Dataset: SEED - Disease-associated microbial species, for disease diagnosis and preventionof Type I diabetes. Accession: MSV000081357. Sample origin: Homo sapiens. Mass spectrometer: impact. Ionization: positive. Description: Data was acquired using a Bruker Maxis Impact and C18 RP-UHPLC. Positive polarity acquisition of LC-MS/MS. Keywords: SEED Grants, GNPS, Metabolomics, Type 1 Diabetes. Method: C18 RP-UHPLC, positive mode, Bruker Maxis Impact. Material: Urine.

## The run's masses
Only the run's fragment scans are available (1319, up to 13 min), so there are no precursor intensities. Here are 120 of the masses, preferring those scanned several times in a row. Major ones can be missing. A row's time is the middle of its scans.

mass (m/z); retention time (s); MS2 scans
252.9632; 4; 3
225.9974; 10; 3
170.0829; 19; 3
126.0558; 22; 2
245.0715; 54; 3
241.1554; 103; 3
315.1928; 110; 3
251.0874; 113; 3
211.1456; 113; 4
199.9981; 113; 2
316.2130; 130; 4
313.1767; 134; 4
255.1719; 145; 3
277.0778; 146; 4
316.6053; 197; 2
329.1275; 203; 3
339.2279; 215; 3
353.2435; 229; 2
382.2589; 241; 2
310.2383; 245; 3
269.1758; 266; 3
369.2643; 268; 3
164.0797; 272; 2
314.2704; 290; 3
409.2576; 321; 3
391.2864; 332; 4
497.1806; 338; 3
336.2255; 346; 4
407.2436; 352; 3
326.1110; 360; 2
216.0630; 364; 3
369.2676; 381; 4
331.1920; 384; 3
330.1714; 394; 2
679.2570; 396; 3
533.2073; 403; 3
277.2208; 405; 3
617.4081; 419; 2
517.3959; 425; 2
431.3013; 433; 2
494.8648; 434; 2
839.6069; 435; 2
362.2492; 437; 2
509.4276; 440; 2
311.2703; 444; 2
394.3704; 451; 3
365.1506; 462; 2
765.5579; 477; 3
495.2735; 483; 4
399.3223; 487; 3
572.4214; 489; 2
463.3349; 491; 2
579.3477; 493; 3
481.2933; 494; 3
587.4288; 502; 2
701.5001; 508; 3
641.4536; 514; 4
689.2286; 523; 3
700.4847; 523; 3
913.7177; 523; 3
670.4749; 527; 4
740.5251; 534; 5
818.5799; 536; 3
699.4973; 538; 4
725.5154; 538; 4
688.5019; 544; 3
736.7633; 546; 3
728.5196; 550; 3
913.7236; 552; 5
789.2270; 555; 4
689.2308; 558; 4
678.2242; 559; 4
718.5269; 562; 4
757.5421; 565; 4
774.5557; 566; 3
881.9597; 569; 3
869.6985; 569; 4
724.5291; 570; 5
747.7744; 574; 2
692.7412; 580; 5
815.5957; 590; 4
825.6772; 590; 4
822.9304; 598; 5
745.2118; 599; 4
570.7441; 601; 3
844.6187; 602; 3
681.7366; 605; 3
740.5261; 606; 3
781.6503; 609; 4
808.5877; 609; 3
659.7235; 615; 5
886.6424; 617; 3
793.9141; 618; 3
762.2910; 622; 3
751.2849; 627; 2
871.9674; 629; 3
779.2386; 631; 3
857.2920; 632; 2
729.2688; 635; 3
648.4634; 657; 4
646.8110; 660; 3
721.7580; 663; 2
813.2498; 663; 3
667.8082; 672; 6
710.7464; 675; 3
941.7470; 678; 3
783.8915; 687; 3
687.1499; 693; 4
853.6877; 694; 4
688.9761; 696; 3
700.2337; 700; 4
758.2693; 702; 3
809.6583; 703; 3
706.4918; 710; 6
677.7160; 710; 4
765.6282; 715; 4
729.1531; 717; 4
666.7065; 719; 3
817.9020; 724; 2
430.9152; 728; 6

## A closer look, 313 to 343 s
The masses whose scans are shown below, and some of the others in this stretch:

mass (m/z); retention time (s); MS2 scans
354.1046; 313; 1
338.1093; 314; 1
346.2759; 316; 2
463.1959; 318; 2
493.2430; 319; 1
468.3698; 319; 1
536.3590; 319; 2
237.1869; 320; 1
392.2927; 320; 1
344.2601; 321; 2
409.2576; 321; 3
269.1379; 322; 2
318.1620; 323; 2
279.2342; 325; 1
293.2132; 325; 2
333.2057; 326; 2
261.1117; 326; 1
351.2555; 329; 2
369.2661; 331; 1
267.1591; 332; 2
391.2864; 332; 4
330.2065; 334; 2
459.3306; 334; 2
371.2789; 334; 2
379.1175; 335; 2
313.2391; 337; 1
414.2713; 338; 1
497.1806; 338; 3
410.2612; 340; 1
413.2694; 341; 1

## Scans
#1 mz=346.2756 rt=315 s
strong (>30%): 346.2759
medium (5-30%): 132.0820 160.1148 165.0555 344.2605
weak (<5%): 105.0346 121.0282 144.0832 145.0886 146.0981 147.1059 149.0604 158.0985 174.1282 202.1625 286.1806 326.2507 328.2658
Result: C22H36NO2+; most likely C22H35NO2 as [M+H]+. No structure assigned.

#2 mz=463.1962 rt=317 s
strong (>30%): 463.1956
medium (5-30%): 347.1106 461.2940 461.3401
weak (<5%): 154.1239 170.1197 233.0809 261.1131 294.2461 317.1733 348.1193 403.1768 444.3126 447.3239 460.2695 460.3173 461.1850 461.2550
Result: Ion formula probably C22H32NaO9+. A better scan would help confirm this.

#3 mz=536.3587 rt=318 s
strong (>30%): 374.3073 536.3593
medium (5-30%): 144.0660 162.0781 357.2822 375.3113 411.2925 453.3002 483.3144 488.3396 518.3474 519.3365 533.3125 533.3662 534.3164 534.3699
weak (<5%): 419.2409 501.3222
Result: Ion formula probably C30H50NO7+. (p = 0.53).
Peak formulas, by exact mass:
  m/z 536.3593 C30H50NO7+ precursor
  m/z 519.3365 C30H47O7+ (NH3 lost)
  m/z 518.3474 C30H48NO6+ (H2O lost)
  m/z 501.3222 C30H45O6+ (H2O + NH3 lost)
  m/z 488.3396 C29H46NO5+ (CH4O2 lost)
  m/z 483.3144 C30H43O5+ (2 H2O + NH3 lost)
  m/z 453.3002 C29H41O4+
  m/z 419.2409 C24H35O6+
  m/z 411.2925 C27H39O3+
  m/z 374.3073 C24H40NO2+
  m/z 357.2822 C24H37O2+
  m/z 162.0781 C6H12NO4+
  m/z 144.0660 C6H10NO3+
Candidates for C30H51NO8 [M+H-H2O]+, with the chance of each:
  CC(CCC(=O)O)C1CCC2C3C(O)CC4CC(NC(C=O)C(O)C(O)C(O)CO)CCC4(C)C3CCC12C (0.20)
  something else (0.80)

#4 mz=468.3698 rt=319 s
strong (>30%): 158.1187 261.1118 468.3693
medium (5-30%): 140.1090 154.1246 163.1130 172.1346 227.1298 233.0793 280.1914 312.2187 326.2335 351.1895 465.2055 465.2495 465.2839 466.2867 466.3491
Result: Low-mass fragments fit 154.1246 C9H16NO+, 140.1090 C8H14NO+.

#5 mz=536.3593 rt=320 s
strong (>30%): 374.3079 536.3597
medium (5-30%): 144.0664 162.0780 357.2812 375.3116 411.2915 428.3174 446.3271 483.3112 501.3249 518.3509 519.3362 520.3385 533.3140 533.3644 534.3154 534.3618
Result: Ion formula probably C30H50NO7+. (p = 0.53).
Peak formulas, by exact mass:
  m/z 536.3597 C30H50NO7+ precursor
  m/z 519.3362 C30H47O7+ (NH3 lost)
  m/z 518.3509 C30H48NO6+ (H2O lost)
  m/z 501.3249 C30H45O6+ (H2O + NH3 lost)
  m/z 483.3112 C30H43O5+ (2 H2O + NH3 lost)
  m/z 446.3271 C27H44NO4+ (C3H6O3 lost)
  m/z 428.3174 C27H42NO3+
  m/z 411.2915 C27H39O3+
  m/z 374.3079 C24H40NO2+
  m/z 357.2812 C24H37O2+
  m/z 162.0780 C6H12NO4+
  m/z 144.0664 C6H10NO3+
Candidates for C30H51NO8 [M+H-H2O]+, with the chance of each:
  CC(CCC(=O)O)C1CCC2C3C(O)CC4CC(NC(C=O)C(O)C(O)C(O)CO)CCC4(C)C3CCC12C (0.21)
  something else (0.79)

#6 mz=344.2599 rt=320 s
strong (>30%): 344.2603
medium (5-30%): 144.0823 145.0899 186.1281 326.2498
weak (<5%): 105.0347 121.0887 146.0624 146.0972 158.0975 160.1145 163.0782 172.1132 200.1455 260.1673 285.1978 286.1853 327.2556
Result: Ion formula probably C22H34NO2+. (p = 0.66).
Peak formulas, by exact mass:
  m/z 344.2603 C22H34NO2+ precursor
  m/z 326.2498 C22H32NO+ (H2O lost)
  m/z 260.1673 C16H22NO2+ (C6H12 lost)
  m/z 200.1455 C14H18N+
  m/z 186.1281 C13H16N+
  m/z 172.1132 C12H14N+
  m/z 158.0975 C11H12N+
  m/z 146.0972 C10H12N+
  m/z 144.0823 C10H10N+
  m/z 105.0347 C7H5O+

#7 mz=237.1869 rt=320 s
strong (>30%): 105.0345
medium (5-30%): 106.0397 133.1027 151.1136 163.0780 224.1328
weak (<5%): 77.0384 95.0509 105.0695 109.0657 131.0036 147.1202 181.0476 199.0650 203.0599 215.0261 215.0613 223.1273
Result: C15H25O2+; most likely C15H24O2 as [M+H]+. No structure assigned. (p = 0.91).
Peak formulas, by exact mass:
  m/z 151.1136 C10H15O+ (C5H10O lost)
  m/z 133.1027 C10H13+
  m/z 105.0695 C8H9+
  m/z 105.0345 C7H5O+
  m/z 95.0509 C6H7O+
  m/z 77.0384 C6H5+

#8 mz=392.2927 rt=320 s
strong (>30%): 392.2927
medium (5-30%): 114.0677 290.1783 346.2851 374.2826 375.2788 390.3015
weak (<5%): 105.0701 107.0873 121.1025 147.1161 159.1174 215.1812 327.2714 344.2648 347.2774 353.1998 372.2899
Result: Losses from the precursor: H2O to 374.2826, CH2O2 to 346.2851. Low-mass fragments fit 121.1025 C9H13+, 107.0873 C8H11+.

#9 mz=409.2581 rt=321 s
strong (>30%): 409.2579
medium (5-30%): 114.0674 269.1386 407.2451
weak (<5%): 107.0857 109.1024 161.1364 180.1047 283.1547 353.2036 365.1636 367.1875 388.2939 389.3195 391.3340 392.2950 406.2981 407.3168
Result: Low-mass fragments fit 109.1024 C8H13+. Ranked ion formulas (unconfirmed): C23H37O6+, score 0.28.

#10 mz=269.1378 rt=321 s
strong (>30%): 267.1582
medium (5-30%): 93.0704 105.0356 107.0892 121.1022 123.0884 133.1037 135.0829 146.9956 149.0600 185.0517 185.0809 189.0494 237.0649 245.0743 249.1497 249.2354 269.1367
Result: Ion formula probably C14H21O5+. A better scan would help confirm this. Some main peaks are unassigned, so the spectrum may be mixed.

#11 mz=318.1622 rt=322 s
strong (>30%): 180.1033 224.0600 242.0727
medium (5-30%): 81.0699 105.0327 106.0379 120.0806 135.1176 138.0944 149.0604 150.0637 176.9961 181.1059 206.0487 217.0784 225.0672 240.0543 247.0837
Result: Low-mass fragments fit 135.1176 C10H15+.

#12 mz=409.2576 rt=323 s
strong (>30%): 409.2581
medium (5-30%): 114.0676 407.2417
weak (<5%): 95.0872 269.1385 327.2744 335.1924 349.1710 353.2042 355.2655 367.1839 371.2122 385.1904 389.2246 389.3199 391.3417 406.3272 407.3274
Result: Low-mass fragments fit 95.0872 C7H11+.

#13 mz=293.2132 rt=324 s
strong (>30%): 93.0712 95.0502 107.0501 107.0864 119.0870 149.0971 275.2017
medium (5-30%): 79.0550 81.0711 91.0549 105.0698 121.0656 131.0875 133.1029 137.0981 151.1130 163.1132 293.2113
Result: The ion is C18H29O3+. (p = 1.00).
Peak formulas, by exact mass:
  m/z 293.2113 C18H29O3+ precursor
  m/z 275.2017 C18H27O2+ (H2O lost)
  m/z 163.1132 C11H15O+
  m/z 151.1130 C10H15O+
  m/z 149.0971 C10H13O+
  m/z 137.0981 C9H13O+
  m/z 133.1029 C10H13+
  m/z 131.0875 C10H11+
  m/z 121.0656 C8H9O+
  m/z 119.0870 C9H11+
  m/z 107.0864 C8H11+
  m/z 107.0501 C7H7O+
  m/z 105.0698 C8H9+
  m/z 95.0502 C6H7O+
  m/z 93.0712 C7H9+
  m/z 91.0549 C7H7+
  m/z 81.0711 C6H9+
  m/z 79.0550 C6H7+

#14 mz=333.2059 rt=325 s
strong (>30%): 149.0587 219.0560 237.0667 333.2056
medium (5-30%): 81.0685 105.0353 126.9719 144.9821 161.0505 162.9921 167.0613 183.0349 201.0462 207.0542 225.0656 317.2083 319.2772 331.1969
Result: Reads as calcium adduct ion (CaC14H33N2O4+). (p = 0.67)

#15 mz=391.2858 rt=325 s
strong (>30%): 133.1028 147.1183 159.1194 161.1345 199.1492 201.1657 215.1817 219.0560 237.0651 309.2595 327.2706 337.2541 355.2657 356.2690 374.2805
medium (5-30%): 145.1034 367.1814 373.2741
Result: Level 3: C24H38O4 | [M+H]+ | 12-Ketolithocholic acid or isomer | CC(CCC(=O)O)C1CCC2C3CCC4CC(O)CCC4(C)C3CC(=O)C12C. Belongs to Steroids and steroid derivatives.
Peak formulas, by exact mass:
  m/z 373.2741 C24H37O3+ (H2O lost)
  m/z 355.2657 C24H35O2+ (2 H2O lost)
  m/z 337.2541 C24H33O+ (3 H2O lost)
  m/z 327.2706 C23H35O+ (CH2O2 + H2O lost)
  m/z 309.2595 C23H33+
  m/z 215.1817 C16H23+
  m/z 201.1657 C15H21+
  m/z 199.1492 C15H19+
  m/z 161.1345 C12H17+
  m/z 147.1183 C11H15+
  m/z 133.1028 C10H13+

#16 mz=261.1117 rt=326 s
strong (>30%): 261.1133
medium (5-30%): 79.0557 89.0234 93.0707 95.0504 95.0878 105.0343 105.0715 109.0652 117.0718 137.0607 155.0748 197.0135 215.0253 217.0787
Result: Ion formula probably C15H17O4+. (p = 0.82).
Peak formulas, by exact mass:
  m/z 261.1133 C15H17O4+ precursor
  m/z 137.0607 C8H9O2+
  m/z 117.0718 C9H9+
  m/z 109.0652 C7H9O+
  m/z 105.0715 C8H9+
  m/z 105.0343 C7H5O+
  m/z 95.0504 C6H7O+
  m/z 93.0707 C7H9+
  m/z 89.0234 C3H5O3+
  m/z 79.0557 C6H7+
Candidates for C15H16O4 [M+H]+, with the chance of each:
  CC(C)=C1C(=O)OC(=O)C1=CCc1cc(C)oc1C (0.11)
  CC(C)=C1C(=O)OC(=O)C1=C(C)c1cc(C)oc1C (0.09)
  CC(=Cc1cc(C)c(C=O)o1)CCC1=CCOC1=O (0.08)
  something else (0.72)

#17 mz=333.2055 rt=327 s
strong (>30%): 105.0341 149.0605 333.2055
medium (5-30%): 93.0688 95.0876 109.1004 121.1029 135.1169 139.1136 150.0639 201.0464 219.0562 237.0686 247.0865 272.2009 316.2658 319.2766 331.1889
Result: Ion formula probably C20H29O4+.

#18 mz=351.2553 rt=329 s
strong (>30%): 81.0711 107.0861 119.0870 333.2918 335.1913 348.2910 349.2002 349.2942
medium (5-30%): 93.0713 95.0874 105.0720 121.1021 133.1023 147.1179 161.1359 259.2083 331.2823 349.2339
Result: Low-mass fragments fit 121.1021 C9H13+, 95.0874 C7H11+, 93.0713 C7H9+, 81.0711 C6H9+.

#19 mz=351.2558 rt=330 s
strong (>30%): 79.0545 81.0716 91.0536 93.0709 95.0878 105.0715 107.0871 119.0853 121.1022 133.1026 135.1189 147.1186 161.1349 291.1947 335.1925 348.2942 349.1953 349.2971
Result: Low-mass fragments fit 135.1189 C10H15+, 121.1022 C9H13+, 107.0871 C8H11+, 93.0709 C7H9+, 81.0716 C6H9+.

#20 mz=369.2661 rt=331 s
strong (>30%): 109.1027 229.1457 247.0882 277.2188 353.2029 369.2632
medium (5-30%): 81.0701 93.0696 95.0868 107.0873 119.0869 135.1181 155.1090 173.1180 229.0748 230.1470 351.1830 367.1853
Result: Low-mass fragments fit 135.1181 C10H15+, 109.1027 C8H13+, 107.0873 C8H11+, 95.0868 C7H11+.

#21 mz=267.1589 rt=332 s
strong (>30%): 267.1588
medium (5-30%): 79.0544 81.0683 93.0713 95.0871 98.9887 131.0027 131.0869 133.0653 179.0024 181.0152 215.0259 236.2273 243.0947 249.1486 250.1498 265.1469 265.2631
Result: C15H23O4+; most likely C15H22O4 as [M+H]+. No structure assigned.

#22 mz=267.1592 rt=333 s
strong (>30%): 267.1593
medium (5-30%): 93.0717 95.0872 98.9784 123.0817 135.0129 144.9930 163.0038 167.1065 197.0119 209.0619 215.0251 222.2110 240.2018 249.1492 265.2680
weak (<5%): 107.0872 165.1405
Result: Ion formula probably C15H23O4+.

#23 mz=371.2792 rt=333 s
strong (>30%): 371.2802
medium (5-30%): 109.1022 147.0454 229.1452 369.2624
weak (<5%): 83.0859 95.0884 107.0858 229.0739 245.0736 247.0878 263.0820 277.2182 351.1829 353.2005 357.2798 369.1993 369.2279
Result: Low-mass fragments fit 109.1022 C8H13+, 83.0859 C6H11+.

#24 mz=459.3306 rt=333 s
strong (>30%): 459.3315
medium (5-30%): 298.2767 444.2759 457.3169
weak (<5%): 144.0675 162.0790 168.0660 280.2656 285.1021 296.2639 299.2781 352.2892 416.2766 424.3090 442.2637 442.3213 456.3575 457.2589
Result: No annotation.

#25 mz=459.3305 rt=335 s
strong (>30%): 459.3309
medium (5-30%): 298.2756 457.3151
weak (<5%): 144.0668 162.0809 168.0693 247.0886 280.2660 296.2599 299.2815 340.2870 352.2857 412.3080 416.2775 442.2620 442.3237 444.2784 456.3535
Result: Unassigned.

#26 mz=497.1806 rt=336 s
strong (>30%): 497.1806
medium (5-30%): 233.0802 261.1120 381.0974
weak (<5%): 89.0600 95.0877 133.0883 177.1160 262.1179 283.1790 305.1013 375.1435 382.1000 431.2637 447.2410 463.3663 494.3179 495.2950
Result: C25H30NaO9+; most likely C25H30O9 as [M+Na]+. No structure assigned. (p = 0.86). Likely class: Benzene and substituted derivatives. A better scan would help confirm this.
Peak formulas, by exact mass:
  m/z 497.1806 C25H30NaO9+ precursor
  m/z 381.0974 C19H18NaO7+
  m/z 89.0600 C4H9O2+

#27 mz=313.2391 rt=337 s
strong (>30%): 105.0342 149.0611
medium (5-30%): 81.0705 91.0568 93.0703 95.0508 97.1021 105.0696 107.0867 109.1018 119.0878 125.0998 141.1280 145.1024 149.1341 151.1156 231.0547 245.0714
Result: The ion is C18H33O4+. (p = 0.98).
Peak formulas, by exact mass:
  m/z 149.1341 C11H17+
  m/z 149.0611 C9H9O2+
  m/z 145.1024 C11H13+
  m/z 141.1280 C9H17O+
  m/z 109.1018 C8H13+
  m/z 107.0867 C8H11+
  m/z 105.0696 C8H9+
  m/z 105.0342 C7H5O+
  m/z 97.1021 C7H13+
  m/z 95.0508 C6H7O+
  m/z 93.0703 C7H9+
  m/z 81.0705 C6H9+

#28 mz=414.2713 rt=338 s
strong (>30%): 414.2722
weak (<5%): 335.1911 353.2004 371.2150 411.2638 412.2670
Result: Ion formula probably C24H38NaO4+. What was isolated is the M+1 isotope of that ion.

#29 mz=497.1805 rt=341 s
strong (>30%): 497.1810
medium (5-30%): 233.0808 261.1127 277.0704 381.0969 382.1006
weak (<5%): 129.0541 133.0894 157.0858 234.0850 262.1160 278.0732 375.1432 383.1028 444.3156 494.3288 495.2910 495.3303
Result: C25H30NaO9+; most likely C25H30O9 as [M+Na]+. No structure assigned. (p = 0.90). Likely class: Benzene and substituted derivatives.
Peak formulas, by exact mass:
  m/z 497.1810 C25H30NaO9+ precursor
  m/z 381.0969 C19H18NaO7+

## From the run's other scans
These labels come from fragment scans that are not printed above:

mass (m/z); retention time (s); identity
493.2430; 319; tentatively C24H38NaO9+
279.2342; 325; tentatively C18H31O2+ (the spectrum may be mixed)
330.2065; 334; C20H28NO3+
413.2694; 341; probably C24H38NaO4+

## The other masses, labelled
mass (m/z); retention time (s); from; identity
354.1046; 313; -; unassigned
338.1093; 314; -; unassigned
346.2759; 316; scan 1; probably C22H35NO2 [M+H]+
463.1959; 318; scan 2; tentatively C22H32NaO9+
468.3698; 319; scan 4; unassigned
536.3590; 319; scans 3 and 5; tentatively C30H50NO7+
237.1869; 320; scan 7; probably C15H24O2 [M+H]+
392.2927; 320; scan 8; unassigned
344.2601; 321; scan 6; tentatively C22H34NO2+
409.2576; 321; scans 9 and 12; unassigned
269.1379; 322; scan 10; tentatively C14H21O5+ (the spectrum may be mixed)
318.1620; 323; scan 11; unassigned
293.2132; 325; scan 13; C18H29O3+
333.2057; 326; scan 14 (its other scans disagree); probably a calcium adduct ion
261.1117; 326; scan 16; tentatively C15H17O4+
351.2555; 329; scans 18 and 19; unassigned
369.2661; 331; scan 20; unassigned
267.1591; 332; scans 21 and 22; probably C15H22O4 [M+H]+
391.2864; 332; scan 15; tentatively 12-Ketolithocholic acid or an isomer, C24H38O4 [M+H]+
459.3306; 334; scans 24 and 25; unassigned
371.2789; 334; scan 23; unassigned
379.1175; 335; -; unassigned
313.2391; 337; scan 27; C18H33O4+
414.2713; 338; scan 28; perhaps an isotope peak of C24H38NaO4+
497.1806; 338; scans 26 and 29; probably C25H30O9 [M+Na]+
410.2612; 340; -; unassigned